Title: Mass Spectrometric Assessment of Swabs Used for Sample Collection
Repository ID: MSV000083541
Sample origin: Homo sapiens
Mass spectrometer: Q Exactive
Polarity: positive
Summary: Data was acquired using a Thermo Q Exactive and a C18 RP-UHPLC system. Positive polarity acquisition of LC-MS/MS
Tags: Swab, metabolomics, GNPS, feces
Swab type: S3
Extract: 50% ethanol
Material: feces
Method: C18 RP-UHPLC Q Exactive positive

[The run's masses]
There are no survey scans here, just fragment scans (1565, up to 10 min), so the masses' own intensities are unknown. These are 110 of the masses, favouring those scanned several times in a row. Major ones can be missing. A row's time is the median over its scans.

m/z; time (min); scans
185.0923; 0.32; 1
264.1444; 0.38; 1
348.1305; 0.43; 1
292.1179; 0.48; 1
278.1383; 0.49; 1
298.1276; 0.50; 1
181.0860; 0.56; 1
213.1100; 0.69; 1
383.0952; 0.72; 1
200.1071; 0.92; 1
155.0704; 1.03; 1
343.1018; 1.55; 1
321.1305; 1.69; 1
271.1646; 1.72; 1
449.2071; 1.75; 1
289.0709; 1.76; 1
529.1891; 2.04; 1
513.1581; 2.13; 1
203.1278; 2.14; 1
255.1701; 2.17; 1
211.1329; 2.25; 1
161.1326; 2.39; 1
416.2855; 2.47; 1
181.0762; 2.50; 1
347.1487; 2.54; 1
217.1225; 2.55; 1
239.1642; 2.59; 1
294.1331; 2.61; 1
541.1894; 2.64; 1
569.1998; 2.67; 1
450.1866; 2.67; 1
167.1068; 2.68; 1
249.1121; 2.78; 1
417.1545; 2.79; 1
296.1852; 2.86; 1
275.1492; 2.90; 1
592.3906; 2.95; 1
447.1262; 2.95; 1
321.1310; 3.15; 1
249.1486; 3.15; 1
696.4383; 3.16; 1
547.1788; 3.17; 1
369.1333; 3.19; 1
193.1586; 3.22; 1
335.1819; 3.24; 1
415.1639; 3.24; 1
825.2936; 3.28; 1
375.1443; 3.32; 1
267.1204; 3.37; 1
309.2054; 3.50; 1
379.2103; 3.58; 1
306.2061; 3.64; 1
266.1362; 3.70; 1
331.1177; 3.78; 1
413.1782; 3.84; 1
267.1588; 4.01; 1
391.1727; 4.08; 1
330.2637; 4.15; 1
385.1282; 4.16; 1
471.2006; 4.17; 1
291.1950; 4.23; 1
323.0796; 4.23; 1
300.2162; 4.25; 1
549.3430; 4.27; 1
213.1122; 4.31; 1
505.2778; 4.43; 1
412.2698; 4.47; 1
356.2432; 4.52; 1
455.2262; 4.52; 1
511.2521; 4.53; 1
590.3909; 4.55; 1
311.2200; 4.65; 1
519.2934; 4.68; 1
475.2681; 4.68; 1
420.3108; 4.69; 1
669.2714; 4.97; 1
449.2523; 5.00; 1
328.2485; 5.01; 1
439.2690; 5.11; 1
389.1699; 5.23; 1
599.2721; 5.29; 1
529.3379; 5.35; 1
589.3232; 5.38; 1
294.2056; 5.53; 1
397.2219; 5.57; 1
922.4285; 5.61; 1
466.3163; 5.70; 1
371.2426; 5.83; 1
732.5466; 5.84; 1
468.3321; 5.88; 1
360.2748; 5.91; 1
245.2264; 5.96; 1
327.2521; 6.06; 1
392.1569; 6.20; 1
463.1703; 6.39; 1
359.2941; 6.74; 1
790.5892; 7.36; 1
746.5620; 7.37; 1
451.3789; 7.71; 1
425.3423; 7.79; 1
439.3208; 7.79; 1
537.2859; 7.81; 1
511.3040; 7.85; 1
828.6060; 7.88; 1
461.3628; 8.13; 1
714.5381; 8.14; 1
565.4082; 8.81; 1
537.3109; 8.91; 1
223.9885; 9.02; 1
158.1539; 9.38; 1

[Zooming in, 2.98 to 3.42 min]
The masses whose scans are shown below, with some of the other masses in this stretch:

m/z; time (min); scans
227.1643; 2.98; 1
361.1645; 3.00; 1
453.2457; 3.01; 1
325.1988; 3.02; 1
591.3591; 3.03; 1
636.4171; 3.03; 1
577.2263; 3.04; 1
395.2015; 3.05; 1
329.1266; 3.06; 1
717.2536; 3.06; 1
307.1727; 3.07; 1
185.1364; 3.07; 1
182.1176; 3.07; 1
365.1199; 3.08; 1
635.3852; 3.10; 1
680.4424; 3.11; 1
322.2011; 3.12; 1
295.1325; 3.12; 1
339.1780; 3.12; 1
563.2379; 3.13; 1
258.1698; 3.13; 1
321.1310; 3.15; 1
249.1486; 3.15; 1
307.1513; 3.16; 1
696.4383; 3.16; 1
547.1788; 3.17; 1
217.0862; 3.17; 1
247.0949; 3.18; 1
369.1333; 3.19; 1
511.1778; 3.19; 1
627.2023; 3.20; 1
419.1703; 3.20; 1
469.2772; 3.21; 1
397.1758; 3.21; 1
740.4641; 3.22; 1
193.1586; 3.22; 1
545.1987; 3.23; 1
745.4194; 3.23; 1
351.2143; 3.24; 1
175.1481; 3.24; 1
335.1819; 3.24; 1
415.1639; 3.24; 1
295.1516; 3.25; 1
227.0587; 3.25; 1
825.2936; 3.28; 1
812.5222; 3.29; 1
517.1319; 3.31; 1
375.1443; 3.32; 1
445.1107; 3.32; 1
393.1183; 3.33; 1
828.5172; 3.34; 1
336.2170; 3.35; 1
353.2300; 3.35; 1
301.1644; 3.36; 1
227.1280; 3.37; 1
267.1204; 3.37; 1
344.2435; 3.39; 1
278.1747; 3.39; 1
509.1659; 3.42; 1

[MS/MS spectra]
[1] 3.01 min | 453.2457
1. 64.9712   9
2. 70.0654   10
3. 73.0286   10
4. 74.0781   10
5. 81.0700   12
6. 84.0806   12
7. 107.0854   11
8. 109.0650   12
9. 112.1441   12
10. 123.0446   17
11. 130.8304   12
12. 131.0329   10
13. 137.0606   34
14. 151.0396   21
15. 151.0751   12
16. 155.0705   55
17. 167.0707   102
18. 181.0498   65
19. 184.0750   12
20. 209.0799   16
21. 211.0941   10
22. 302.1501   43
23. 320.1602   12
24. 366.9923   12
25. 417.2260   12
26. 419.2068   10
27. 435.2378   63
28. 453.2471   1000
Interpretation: Losses from the precursor: 2 H2O to 417.2260. Fragments with one fitting formula: 155.0705 C8H11O3+, 137.0606 C8H9O2+, 123.0446 C7H7O2+, 109.0650 C7H9O+, 107.0854 C8H11+, 84.0806 C5H10N+, 81.0700 C6H9+, 73.0286 C3H5O2+, 70.0654 C4H8N+.

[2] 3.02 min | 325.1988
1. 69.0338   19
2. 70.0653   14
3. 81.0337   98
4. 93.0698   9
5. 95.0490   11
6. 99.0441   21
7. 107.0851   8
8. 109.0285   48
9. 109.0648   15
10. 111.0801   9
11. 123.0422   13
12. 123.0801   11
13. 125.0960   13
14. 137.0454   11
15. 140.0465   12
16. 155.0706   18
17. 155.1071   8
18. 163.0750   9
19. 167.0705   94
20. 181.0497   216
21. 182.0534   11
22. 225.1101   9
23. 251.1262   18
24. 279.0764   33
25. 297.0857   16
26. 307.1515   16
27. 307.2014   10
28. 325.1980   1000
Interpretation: Fragments with one fitting formula: 109.0648 C7H9O+, 109.0285 C6H5O2+, 99.0441 C5H7O2+, 81.0337 C5H5O+, 70.0653 C4H8N+, 69.0338 C4H5O+.

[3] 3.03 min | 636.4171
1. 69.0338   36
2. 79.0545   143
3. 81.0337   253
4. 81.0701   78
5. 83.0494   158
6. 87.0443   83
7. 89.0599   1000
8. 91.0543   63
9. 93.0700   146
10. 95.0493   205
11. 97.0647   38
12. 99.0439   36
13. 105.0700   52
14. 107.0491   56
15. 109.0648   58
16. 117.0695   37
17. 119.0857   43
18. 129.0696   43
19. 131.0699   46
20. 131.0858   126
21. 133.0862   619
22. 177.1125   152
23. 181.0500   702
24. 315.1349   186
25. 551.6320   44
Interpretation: Best ion formula, uncertain: C28H62NO14+. (p = 0.54).
Chance of each structure for C28H58O14 [M+NH4]+:
  OCCOCCOCCOCCOCCOCCOCCCCOCCOCCOCCOCCOCCOCCO (in silico), p=14%
  none of these, p=86%
Peak formulas, by exact mass:
  m/z 181.0500 C9H9O4+
  m/z 177.1125 C8H17O4+
  m/z 133.0862 C6H13O3+
  m/z 131.0858 C10H11+
  m/z 131.0699 C6H11O3+
  m/z 129.0696 C10H9+
  m/z 119.0857 C9H11+
  m/z 109.0648 C7H9O+
  m/z 107.0491 C7H7O+
  m/z 105.0700 C8H9+
  m/z 95.0493 C6H7O+
  m/z 93.0700 C7H9+
  m/z 91.0543 C7H7+
  m/z 89.0599 C4H9O2+
  m/z 87.0443 C4H7O2+
  m/z 83.0494 C5H7O+
  m/z 81.0701 C6H9+
  m/z 81.0337 C5H5O+
  m/z 79.0545 C6H7+

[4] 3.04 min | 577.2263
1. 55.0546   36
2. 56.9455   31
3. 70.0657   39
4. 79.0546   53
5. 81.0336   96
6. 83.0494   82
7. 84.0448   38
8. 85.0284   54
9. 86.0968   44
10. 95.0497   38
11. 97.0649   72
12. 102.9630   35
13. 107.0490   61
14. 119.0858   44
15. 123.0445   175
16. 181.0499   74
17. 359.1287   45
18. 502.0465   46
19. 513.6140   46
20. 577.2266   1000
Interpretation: Fragments with one fitting formula: 123.0445 C7H7O2+, 119.0858 C9H11+, 97.0649 C6H9O+, 95.0497 C6H7O+, 86.0968 C5H12N+, 85.0284 C4H5O2+, 84.0448 C4H6NO+, 83.0494 C5H7O+, 81.0336 C5H5O+, 79.0546 C6H7+, 70.0657 C4H8N+, 55.0546 C4H7+.

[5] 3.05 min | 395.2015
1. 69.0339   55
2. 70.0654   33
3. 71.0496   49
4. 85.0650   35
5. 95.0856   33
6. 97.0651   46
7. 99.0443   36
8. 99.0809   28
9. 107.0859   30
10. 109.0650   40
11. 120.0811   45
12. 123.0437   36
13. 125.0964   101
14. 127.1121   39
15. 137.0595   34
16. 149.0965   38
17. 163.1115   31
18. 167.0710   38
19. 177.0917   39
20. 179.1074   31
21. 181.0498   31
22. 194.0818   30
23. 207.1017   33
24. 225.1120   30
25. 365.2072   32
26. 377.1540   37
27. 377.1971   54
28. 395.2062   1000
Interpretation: Fragments with one fitting formula: 167.0710 C9H11O3+, 149.0965 C10H13O+, 127.1121 C8H15O+, 125.0964 C8H13O+, 120.0811 C8H10N+, 109.0650 C7H9O+, 107.0859 C8H11+, 99.0809 C6H11O+, 99.0443 C5H7O2+, 97.0651 C6H9O+, 95.0856 C7H11+, 85.0650 C5H9O+, 71.0496 C4H7O+, 70.0654 C4H8N+, 69.0339 C4H5O+.

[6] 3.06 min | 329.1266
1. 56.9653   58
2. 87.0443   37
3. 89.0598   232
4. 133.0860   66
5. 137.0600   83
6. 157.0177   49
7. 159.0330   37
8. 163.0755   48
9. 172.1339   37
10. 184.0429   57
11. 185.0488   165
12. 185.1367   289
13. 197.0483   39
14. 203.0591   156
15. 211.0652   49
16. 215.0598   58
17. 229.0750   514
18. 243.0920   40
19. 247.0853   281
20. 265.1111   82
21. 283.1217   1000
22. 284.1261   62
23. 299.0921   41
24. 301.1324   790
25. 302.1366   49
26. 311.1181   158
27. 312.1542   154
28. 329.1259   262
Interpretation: Reads as metal adduct ion. (p = 0.79)

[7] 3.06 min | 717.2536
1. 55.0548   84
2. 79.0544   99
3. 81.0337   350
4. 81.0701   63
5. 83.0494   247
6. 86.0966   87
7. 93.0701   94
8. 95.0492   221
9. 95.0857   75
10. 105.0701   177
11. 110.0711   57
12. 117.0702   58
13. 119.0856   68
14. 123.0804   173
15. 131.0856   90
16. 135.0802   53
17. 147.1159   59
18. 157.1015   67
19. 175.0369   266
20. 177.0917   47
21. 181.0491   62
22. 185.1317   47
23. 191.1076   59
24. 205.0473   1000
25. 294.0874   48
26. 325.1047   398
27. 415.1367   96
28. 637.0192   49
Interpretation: Fragments with one fitting formula: 157.1015 C12H13+, 131.0856 C10H11+, 119.0856 C9H11+, 117.0702 C9H9+, 110.0711 C5H8N3+, 105.0701 C8H9+, 95.0857 C7H11+, 95.0492 C6H7O+, 93.0701 C7H9+, 86.0966 C5H12N+, 83.0494 C5H7O+, 81.0701 C6H9+, 81.0337 C5H5O+, 79.0544 C6H7+, 55.0548 C4H7+.

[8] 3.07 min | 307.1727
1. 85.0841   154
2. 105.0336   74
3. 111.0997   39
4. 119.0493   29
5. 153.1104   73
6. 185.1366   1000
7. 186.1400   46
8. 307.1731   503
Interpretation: Ranked ion formulas (unconfirmed): C18H27O2S+ 0.53. If right, neutral C18H26O2S, [M+H]+. Assuming C18H27O2S+: peaks explained: 185.1366 C11H21S+, 105.0336 C7H5O+.

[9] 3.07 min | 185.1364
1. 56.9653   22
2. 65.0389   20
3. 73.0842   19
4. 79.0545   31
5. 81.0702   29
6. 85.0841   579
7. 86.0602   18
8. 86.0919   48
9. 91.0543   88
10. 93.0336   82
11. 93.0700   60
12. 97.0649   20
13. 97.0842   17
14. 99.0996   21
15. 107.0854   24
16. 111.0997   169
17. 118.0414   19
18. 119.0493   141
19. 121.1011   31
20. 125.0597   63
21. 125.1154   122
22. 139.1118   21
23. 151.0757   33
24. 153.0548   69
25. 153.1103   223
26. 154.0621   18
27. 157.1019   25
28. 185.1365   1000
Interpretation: Losses from the precursor: CH4O to 153.1103, C2H4O2 to 125.1154. Fragments with one fitting formula: 81.0702 C6H9+.

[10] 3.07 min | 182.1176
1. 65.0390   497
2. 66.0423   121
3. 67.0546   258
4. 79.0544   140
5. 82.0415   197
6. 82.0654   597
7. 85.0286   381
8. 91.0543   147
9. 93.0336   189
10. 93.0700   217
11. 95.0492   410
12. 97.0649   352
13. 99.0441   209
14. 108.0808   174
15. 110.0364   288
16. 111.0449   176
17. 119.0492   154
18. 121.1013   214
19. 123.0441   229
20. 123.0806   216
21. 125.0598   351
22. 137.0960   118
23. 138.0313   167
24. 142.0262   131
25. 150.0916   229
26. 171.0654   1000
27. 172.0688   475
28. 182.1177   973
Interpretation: The ion is C10H16NO2+. (p = 0.99).
Peak formulas, by exact mass:
  m/z 182.1177 C10H16NO2+ precursor
  m/z 150.0916 C9H12NO+ (loss of CH4O)
  m/z 137.0960 C9H13O+ (loss of CH3NO)
  m/z 125.0598 C7H9O2+ (loss of C3H7N)
  m/z 123.0806 C8H11O+ (loss of C2H5NO)
  m/z 123.0441 C7H7O2+ (loss of C3H9N)
  m/z 121.1013 C9H13+ (loss of CH3NO2)
  m/z 119.0492 C8H7O+
  m/z 111.0449 C6H7O2+ (loss of C4H9N)
  m/z 110.0364 C6H6O2+•
  m/z 108.0808 C7H10N+ (loss of C3H6O2)
  m/z 99.0441 C5H7O2+ (loss of C5H9N)
  m/z 97.0649 C6H9O+ (loss of C4H7NO)
  m/z 95.0492 C6H7O+ (loss of C4H9NO)
  m/z 93.0700 C7H9+ (loss of C3H7NO2)
  m/z 93.0336 C6H5O+ (loss of C4H11NO)
  m/z 91.0543 C7H7+ (loss of C3H9NO2)
  m/z 85.0286 C4H5O2+ (loss of C6H11N)
  m/z 82.0654 C5H8N+
  m/z 79.0544 C6H7+
  m/z 67.0546 C5H7+
  m/z 65.0390 C5H5+

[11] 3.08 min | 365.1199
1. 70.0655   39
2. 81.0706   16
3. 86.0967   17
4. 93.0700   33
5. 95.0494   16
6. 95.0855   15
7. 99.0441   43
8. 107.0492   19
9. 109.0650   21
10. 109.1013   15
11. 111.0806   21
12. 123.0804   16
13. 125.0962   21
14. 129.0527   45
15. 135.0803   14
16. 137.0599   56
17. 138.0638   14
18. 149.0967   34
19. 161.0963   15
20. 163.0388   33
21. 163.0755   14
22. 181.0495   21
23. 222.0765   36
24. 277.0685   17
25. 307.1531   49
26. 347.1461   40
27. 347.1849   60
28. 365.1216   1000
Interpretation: Fragments with one fitting formula: 149.0967 C10H13O+, 125.0962 C8H13O+, 111.0806 C7H11O+, 109.1013 C8H13+, 109.0650 C7H9O+, 107.0492 C7H7O+, 99.0441 C5H7O2+, 95.0855 C7H11+, 95.0494 C6H7O+, 93.0700 C7H9+, 86.0967 C5H12N+, 81.0706 C6H9+, 70.0655 C4H8N+.

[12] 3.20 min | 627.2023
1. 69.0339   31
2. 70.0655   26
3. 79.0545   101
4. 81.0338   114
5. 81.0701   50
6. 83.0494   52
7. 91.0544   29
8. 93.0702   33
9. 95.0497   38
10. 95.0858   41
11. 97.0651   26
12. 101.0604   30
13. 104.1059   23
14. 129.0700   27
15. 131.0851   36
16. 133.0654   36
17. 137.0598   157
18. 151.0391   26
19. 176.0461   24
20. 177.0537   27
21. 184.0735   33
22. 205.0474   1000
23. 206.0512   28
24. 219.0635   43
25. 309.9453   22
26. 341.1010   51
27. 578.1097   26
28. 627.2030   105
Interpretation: Best ion formula, uncertain: C30H36NaO13+. (p = 0.63).
Peak formulas, by exact mass:
  m/z 627.2030 C30H36NaO13+ precursor
  m/z 219.0635 C10H12NaO4+
  m/z 205.0474 C9H10NaO4+
  m/z 137.0598 C8H9O2+
  m/z 95.0858 C7H11+
  m/z 83.0494 C5H7O+
  m/z 81.0701 C6H9+
  m/z 81.0338 C5H5O+
  m/z 79.0545 C6H7+

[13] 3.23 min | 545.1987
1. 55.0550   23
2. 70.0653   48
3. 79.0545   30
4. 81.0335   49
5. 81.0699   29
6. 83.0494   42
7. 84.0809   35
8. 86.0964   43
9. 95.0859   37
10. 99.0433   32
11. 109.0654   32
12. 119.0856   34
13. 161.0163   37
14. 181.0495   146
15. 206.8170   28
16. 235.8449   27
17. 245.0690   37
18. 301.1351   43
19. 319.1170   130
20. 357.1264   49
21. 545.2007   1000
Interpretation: Fragments with one fitting formula: 119.0856 C9H11+, 109.0654 C7H9O+, 95.0859 C7H11+, 86.0964 C5H12N+, 84.0809 C5H10N+, 83.0494 C5H7O+, 81.0699 C6H9+, 81.0335 C5H5O+, 79.0545 C6H7+, 70.0653 C4H8N+, 55.0550 C4H7+.

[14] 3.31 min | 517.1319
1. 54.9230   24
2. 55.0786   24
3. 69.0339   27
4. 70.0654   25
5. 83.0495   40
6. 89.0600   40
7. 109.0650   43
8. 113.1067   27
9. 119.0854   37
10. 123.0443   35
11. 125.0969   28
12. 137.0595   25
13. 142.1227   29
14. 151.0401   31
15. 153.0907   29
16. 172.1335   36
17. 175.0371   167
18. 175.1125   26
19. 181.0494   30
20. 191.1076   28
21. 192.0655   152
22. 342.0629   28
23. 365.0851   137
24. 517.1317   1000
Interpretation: Ranked ion formulas (unconfirmed): C19H26N4O11P+ 0.09. Fragments with one fitting formula: 172.1335 C9H18NO2+, 142.1227 C8H16NO+, 125.0969 C8H13O+, 123.0443 C7H7O2+, 119.0854 C9H11+, 113.1067 C6H13N2+, 109.0650 C7H9O+, 89.0600 C4H9O2+, 83.0495 C5H7O+, 70.0654 C4H8N+, 69.0339 C4H5O+.

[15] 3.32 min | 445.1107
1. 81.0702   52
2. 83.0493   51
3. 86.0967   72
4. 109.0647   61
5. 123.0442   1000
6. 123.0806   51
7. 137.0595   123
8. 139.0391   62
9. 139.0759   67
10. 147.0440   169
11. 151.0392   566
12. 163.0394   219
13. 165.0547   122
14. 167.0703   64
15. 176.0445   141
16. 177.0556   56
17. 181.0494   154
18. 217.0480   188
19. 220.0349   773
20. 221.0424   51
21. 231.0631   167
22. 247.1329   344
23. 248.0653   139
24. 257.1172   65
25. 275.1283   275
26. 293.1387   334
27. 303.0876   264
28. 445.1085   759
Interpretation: C20H22NaO10+; most likely C20H22O10 as [M+Na]+. No structure assigned. (p = 0.80).
Peak formulas, by exact mass:
  m/z 445.1085 C20H22NaO10+ precursor
  m/z 303.0876 C16H15O6+
  m/z 293.1387 C16H21O5+
  m/z 275.1283 C16H19O4+
  m/z 257.1172 C16H17O3+
  m/z 248.0653 C11H13NaO5+•
  m/z 247.1329 C15H19O3+
  m/z 231.0631 C11H12NaO4+
  m/z 221.0424 C9H10NaO5+
  m/z 220.0349 C9H9NaO5+•
  m/z 217.0480 C10H10NaO4+
  m/z 181.0494 C9H9O4+
  m/z 177.0556 C10H9O3+
  m/z 176.0445 C8H9NaO3+•
  m/z 167.0703 C9H11O3+
  m/z 165.0547 C9H9O3+
  m/z 163.0394 C9H7O3+
  m/z 151.0392 C8H7O3+
  m/z 147.0440 C9H7O2+
  m/z 139.0759 C8H11O2+
  m/z 139.0391 C7H7O3+
  m/z 137.0595 C8H9O2+
  m/z 123.0806 C8H11O+
  m/z 123.0442 C7H7O2+
  m/z 109.0647 C7H9O+
  m/z 83.0493 C5H7O+
  m/z 81.0702 C6H9+

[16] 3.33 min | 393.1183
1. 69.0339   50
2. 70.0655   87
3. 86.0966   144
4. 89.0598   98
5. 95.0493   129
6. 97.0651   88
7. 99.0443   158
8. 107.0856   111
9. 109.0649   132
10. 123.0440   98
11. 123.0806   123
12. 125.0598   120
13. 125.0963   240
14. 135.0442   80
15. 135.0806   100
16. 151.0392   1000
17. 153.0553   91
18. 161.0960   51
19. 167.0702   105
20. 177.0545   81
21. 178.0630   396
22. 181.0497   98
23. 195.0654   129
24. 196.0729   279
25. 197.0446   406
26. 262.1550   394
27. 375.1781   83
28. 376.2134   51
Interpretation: Fragments with one fitting formula: 153.0553 C8H9O3+, 135.0806 C9H11O+, 125.0963 C8H13O+, 125.0598 C7H9O2+, 123.0806 C8H11O+, 109.0649 C7H9O+, 107.0856 C8H11+, 99.0443 C5H7O2+, 97.0651 C6H9O+, 95.0493 C6H7O+, 89.0598 C4H9O2+, 86.0966 C5H12N+, 70.0655 C4H8N+, 69.0339 C4H5O+.

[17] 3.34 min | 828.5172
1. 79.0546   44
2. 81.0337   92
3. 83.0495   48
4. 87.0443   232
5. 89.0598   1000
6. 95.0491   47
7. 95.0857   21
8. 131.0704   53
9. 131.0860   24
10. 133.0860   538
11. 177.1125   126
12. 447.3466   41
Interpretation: [M+NH4]+ of C36H74O19; best candidate, uncertain: OCCOCCOCCOCCOCCOCCOCCOCCOCCOCCOCCOCCOCCOCCOCCOCCOCCOCCO. (p = 0.69). Likely class: Organooxygen compounds.
Chance of each structure for C36H74O19 [M+NH4]+:
  OCCOCCOCCOCCOCCOCCOCCOCCOCCOCCOCCOCCOCCOCCOCCOCCOCCOCCO, p=69%
  none of these, p=31%
Peak formulas, by exact mass:
  m/z 447.3466 C28H47O4+
  m/z 177.1125 C8H17O4+
  m/z 133.0860 C6H13O3+
  m/z 131.0704 C6H11O3+
  m/z 95.0491 C6H7O+
  m/z 89.0598 C4H9O2+
  m/z 87.0443 C4H7O2+
  m/z 83.0495 C5H7O+
  m/z 81.0337 C5H5O+
  m/z 79.0546 C6H7+

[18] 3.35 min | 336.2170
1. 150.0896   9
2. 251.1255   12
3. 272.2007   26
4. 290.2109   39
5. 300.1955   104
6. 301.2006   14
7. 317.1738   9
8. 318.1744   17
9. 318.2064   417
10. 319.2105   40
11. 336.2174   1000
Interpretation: C19H30NO4+; most likely C19H29NO4 as [M+H]+. No structure assigned. (p = 0.88).
Chance of each structure for C19H29NO4 [M+H]+:
  Cinnabaramide A, CCCCCCC1C(=O)NC2(C(O)C3C=CCCC3)C(=O)OC12C, p=28%
  none of these, p=72%
Peak formulas, by exact mass:
  m/z 336.2174 C19H30NO4+ precursor
  m/z 318.2064 C19H28NO3+ (loss of H2O)
  m/z 300.1955 C19H26NO2+ (loss of 2 H2O)
  m/z 290.2109 C18H28NO2+ (loss of CH2O2)
  m/z 272.2007 C18H26NO+ (loss of CH2O2 + H2O)

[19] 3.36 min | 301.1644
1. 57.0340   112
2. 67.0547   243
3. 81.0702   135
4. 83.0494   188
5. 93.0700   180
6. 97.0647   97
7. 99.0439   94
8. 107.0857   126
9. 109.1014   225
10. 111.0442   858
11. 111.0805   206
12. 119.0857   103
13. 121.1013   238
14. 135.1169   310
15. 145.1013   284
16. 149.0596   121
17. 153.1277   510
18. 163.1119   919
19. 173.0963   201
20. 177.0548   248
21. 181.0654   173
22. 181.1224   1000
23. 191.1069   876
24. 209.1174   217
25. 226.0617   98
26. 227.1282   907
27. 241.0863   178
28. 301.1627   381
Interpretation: Best ion formula, uncertain: C15H25O6+. (p = 0.88).
Peak formulas, by exact mass:
  m/z 301.1627 C15H25O6+ precursor
  m/z 227.1282 C12H19O4+ (loss of C3H6O2)
  m/z 209.1174 C12H17O3+ (loss of C3H8O3)
  m/z 191.1069 C12H15O2+
  m/z 181.1224 C11H17O2+
  m/z 173.0963 C12H13O+
  m/z 163.1119 C11H15O+
  m/z 153.1277 C10H17O+
  m/z 149.0596 C9H9O2+
  m/z 145.1013 C11H13+
  m/z 135.1169 C10H15+
  m/z 121.1013 C9H13+
  m/z 119.0857 C9H11+
  m/z 111.0805 C7H11O+
  m/z 111.0442 C6H7O2+
  m/z 109.1014 C8H13+
  m/z 107.0857 C8H11+
  m/z 99.0439 C5H7O2+
  m/z 97.0647 C6H9O+
  m/z 93.0700 C7H9+
  m/z 83.0494 C5H7O+
  m/z 81.0702 C6H9+
  m/z 67.0547 C5H7+
  m/z 57.0340 C3H5O+

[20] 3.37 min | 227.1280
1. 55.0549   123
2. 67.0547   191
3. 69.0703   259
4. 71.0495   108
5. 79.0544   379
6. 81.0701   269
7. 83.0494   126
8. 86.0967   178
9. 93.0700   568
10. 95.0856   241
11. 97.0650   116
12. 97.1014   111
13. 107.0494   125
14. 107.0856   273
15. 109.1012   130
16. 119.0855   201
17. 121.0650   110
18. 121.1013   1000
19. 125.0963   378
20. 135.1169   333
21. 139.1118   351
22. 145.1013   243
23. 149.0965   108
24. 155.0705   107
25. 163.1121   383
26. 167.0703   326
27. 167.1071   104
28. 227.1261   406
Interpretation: Losses from the precursor: C2H4O2 to 167.1071, CH2O2 + H2O to 163.1121, C5H8O4 to 95.0856, C6H10O4 to 81.0701. Fragments with one fitting formula: 163.1121 C11H15O+, 155.0705 C8H11O3+, 149.0965 C10H13O+, 139.1118 C9H15O+, 135.1169 C10H15+, 125.0963 C8H13O+, 121.1013 C9H13+, 121.0650 C8H9O+, 119.0855 C9H11+, 109.1012 C8H13+, 107.0856 C8H11+, 107.0494 C7H7O+, 97.1014 C7H13+, 97.0650 C6H9O+, 95.0856 C7H11+, 93.0700 C7H9+, 86.0967 C5H12N+, 83.0494 C5H7O+, 81.0701 C6H9+, 79.0544 C6H7+, 71.0495 C4H7O+, 69.0703 C5H9+, 67.0547 C5H7+, 55.0549 C4H7+.

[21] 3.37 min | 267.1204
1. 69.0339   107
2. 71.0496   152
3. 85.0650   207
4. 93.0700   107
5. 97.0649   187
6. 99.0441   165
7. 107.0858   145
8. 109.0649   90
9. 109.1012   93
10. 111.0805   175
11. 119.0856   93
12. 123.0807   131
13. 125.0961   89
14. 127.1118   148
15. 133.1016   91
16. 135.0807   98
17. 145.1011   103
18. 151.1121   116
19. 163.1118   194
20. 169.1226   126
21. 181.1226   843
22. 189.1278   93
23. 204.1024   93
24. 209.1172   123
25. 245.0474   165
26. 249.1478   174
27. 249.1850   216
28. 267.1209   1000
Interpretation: C12H20NaO5+; most likely C12H20O5 as [M+Na]+. No structure assigned. This scan alone may not settle the call. (p = 0.71).
Peak formulas, by exact mass:
  m/z 267.1209 C12H20NaO5+ precursor
  m/z 209.1172 C12H17O3+
  m/z 181.1226 C11H17O2+ (loss of CH3NaO3)
  m/z 169.1226 C10H17O2+ (loss of C2H3NaO3)
  m/z 163.1118 C11H15O+
  m/z 151.1121 C10H15O+
  m/z 145.1011 C11H13+
  m/z 135.0807 C9H11O+
  m/z 133.1016 C10H13+
  m/z 127.1118 C8H15O+
  m/z 125.0961 C8H13O+
  m/z 123.0807 C8H11O+
  m/z 119.0856 C9H11+
  m/z 111.0805 C7H11O+
  m/z 109.1012 C8H13+
  m/z 109.0649 C7H9O+
  m/z 107.0858 C8H11+
  m/z 99.0441 C5H7O2+
  m/z 97.0649 C6H9O+
  m/z 93.0700 C7H9+
  m/z 85.0650 C5H9O+
  m/z 71.0496 C4H7O+
  m/z 69.0339 C4H5O+

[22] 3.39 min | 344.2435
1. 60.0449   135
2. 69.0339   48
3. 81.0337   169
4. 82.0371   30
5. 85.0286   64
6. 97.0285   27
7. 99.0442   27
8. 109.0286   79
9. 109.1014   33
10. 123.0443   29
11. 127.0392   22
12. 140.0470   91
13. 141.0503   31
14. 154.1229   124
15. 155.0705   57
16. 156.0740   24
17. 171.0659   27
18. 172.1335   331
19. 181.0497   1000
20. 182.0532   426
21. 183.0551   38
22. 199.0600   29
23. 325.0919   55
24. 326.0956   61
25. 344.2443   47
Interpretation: Fragments with one fitting formula: 172.1335 C9H18NO2+, 155.0705 C8H11O3+, 154.1229 C9H16NO+, 109.0286 C6H5O2+, 85.0286 C4H5O2+, 81.0337 C5H5O+, 60.0449 C2H6NO+.

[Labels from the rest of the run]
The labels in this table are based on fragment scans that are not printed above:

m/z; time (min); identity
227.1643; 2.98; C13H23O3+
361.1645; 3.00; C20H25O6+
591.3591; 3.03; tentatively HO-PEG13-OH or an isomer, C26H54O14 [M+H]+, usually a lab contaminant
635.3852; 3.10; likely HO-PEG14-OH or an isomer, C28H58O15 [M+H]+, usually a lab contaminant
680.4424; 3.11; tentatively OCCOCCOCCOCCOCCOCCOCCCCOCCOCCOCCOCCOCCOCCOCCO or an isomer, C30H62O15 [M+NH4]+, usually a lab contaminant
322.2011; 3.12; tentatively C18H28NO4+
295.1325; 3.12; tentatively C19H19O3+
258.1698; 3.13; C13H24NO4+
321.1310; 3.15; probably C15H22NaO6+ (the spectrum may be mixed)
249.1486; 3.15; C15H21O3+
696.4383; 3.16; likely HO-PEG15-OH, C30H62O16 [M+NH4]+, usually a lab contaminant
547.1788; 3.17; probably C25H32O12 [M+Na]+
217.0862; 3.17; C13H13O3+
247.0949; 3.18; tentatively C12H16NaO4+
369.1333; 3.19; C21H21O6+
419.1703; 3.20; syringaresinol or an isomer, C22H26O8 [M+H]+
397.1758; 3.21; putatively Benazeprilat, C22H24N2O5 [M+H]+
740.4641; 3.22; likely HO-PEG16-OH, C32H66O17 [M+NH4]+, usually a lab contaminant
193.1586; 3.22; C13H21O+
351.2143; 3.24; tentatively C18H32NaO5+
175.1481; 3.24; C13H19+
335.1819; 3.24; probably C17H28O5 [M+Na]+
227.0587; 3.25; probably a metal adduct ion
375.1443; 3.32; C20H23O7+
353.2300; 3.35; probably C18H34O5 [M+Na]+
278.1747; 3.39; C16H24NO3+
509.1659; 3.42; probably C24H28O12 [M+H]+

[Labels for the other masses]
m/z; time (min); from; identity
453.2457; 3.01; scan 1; not assigned
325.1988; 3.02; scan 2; not assigned
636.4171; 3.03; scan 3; tentatively C28H62NO14+, in a PEG-type series, so probably a contaminant
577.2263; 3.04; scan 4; not assigned
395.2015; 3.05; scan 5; not assigned
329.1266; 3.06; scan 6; probably a metal adduct ion
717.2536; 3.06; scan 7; not assigned
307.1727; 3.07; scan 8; not assigned
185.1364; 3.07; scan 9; not assigned
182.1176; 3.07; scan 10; C10H16NO2+
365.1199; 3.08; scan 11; not assigned
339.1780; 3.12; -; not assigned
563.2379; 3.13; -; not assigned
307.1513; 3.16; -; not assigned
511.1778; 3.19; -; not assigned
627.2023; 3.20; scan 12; tentatively C30H36NaO13+
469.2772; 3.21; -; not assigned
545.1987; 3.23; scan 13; not assigned
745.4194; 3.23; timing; probably [M+Na]+ of the molecule that gives 740.4641 (likely HO-PEG16-OH), usually a lab contaminant
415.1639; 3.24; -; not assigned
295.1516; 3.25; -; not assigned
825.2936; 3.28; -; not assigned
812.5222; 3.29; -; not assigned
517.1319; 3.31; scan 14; not assigned
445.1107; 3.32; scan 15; probably C20H22O10 [M+Na]+
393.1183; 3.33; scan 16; not assigned
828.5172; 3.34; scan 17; tentatively OCCOCCOCCOCCOCCOCCOCCOCCOCCOCCOCCOCCOCCOCCOCCOCCOCCOCCO, C36H74O19 [M+NH4]+, usually a lab contaminant
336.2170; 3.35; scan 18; probably C19H29NO4 [M+H]+
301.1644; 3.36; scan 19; tentatively C15H25O6+
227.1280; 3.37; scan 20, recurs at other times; not assigned (perhaps background, or a peak's tail)
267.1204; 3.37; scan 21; probably C12H20O5 [M+Na]+
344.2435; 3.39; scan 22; not assigned

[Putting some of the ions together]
- At 3.22 min, 2 masses probably come from one molecule, likely HO-PEG16-OH (C32H66O17), usually a lab contaminant: 740.4641 [M+NH4]+ and 745.4194 [M+Na]+.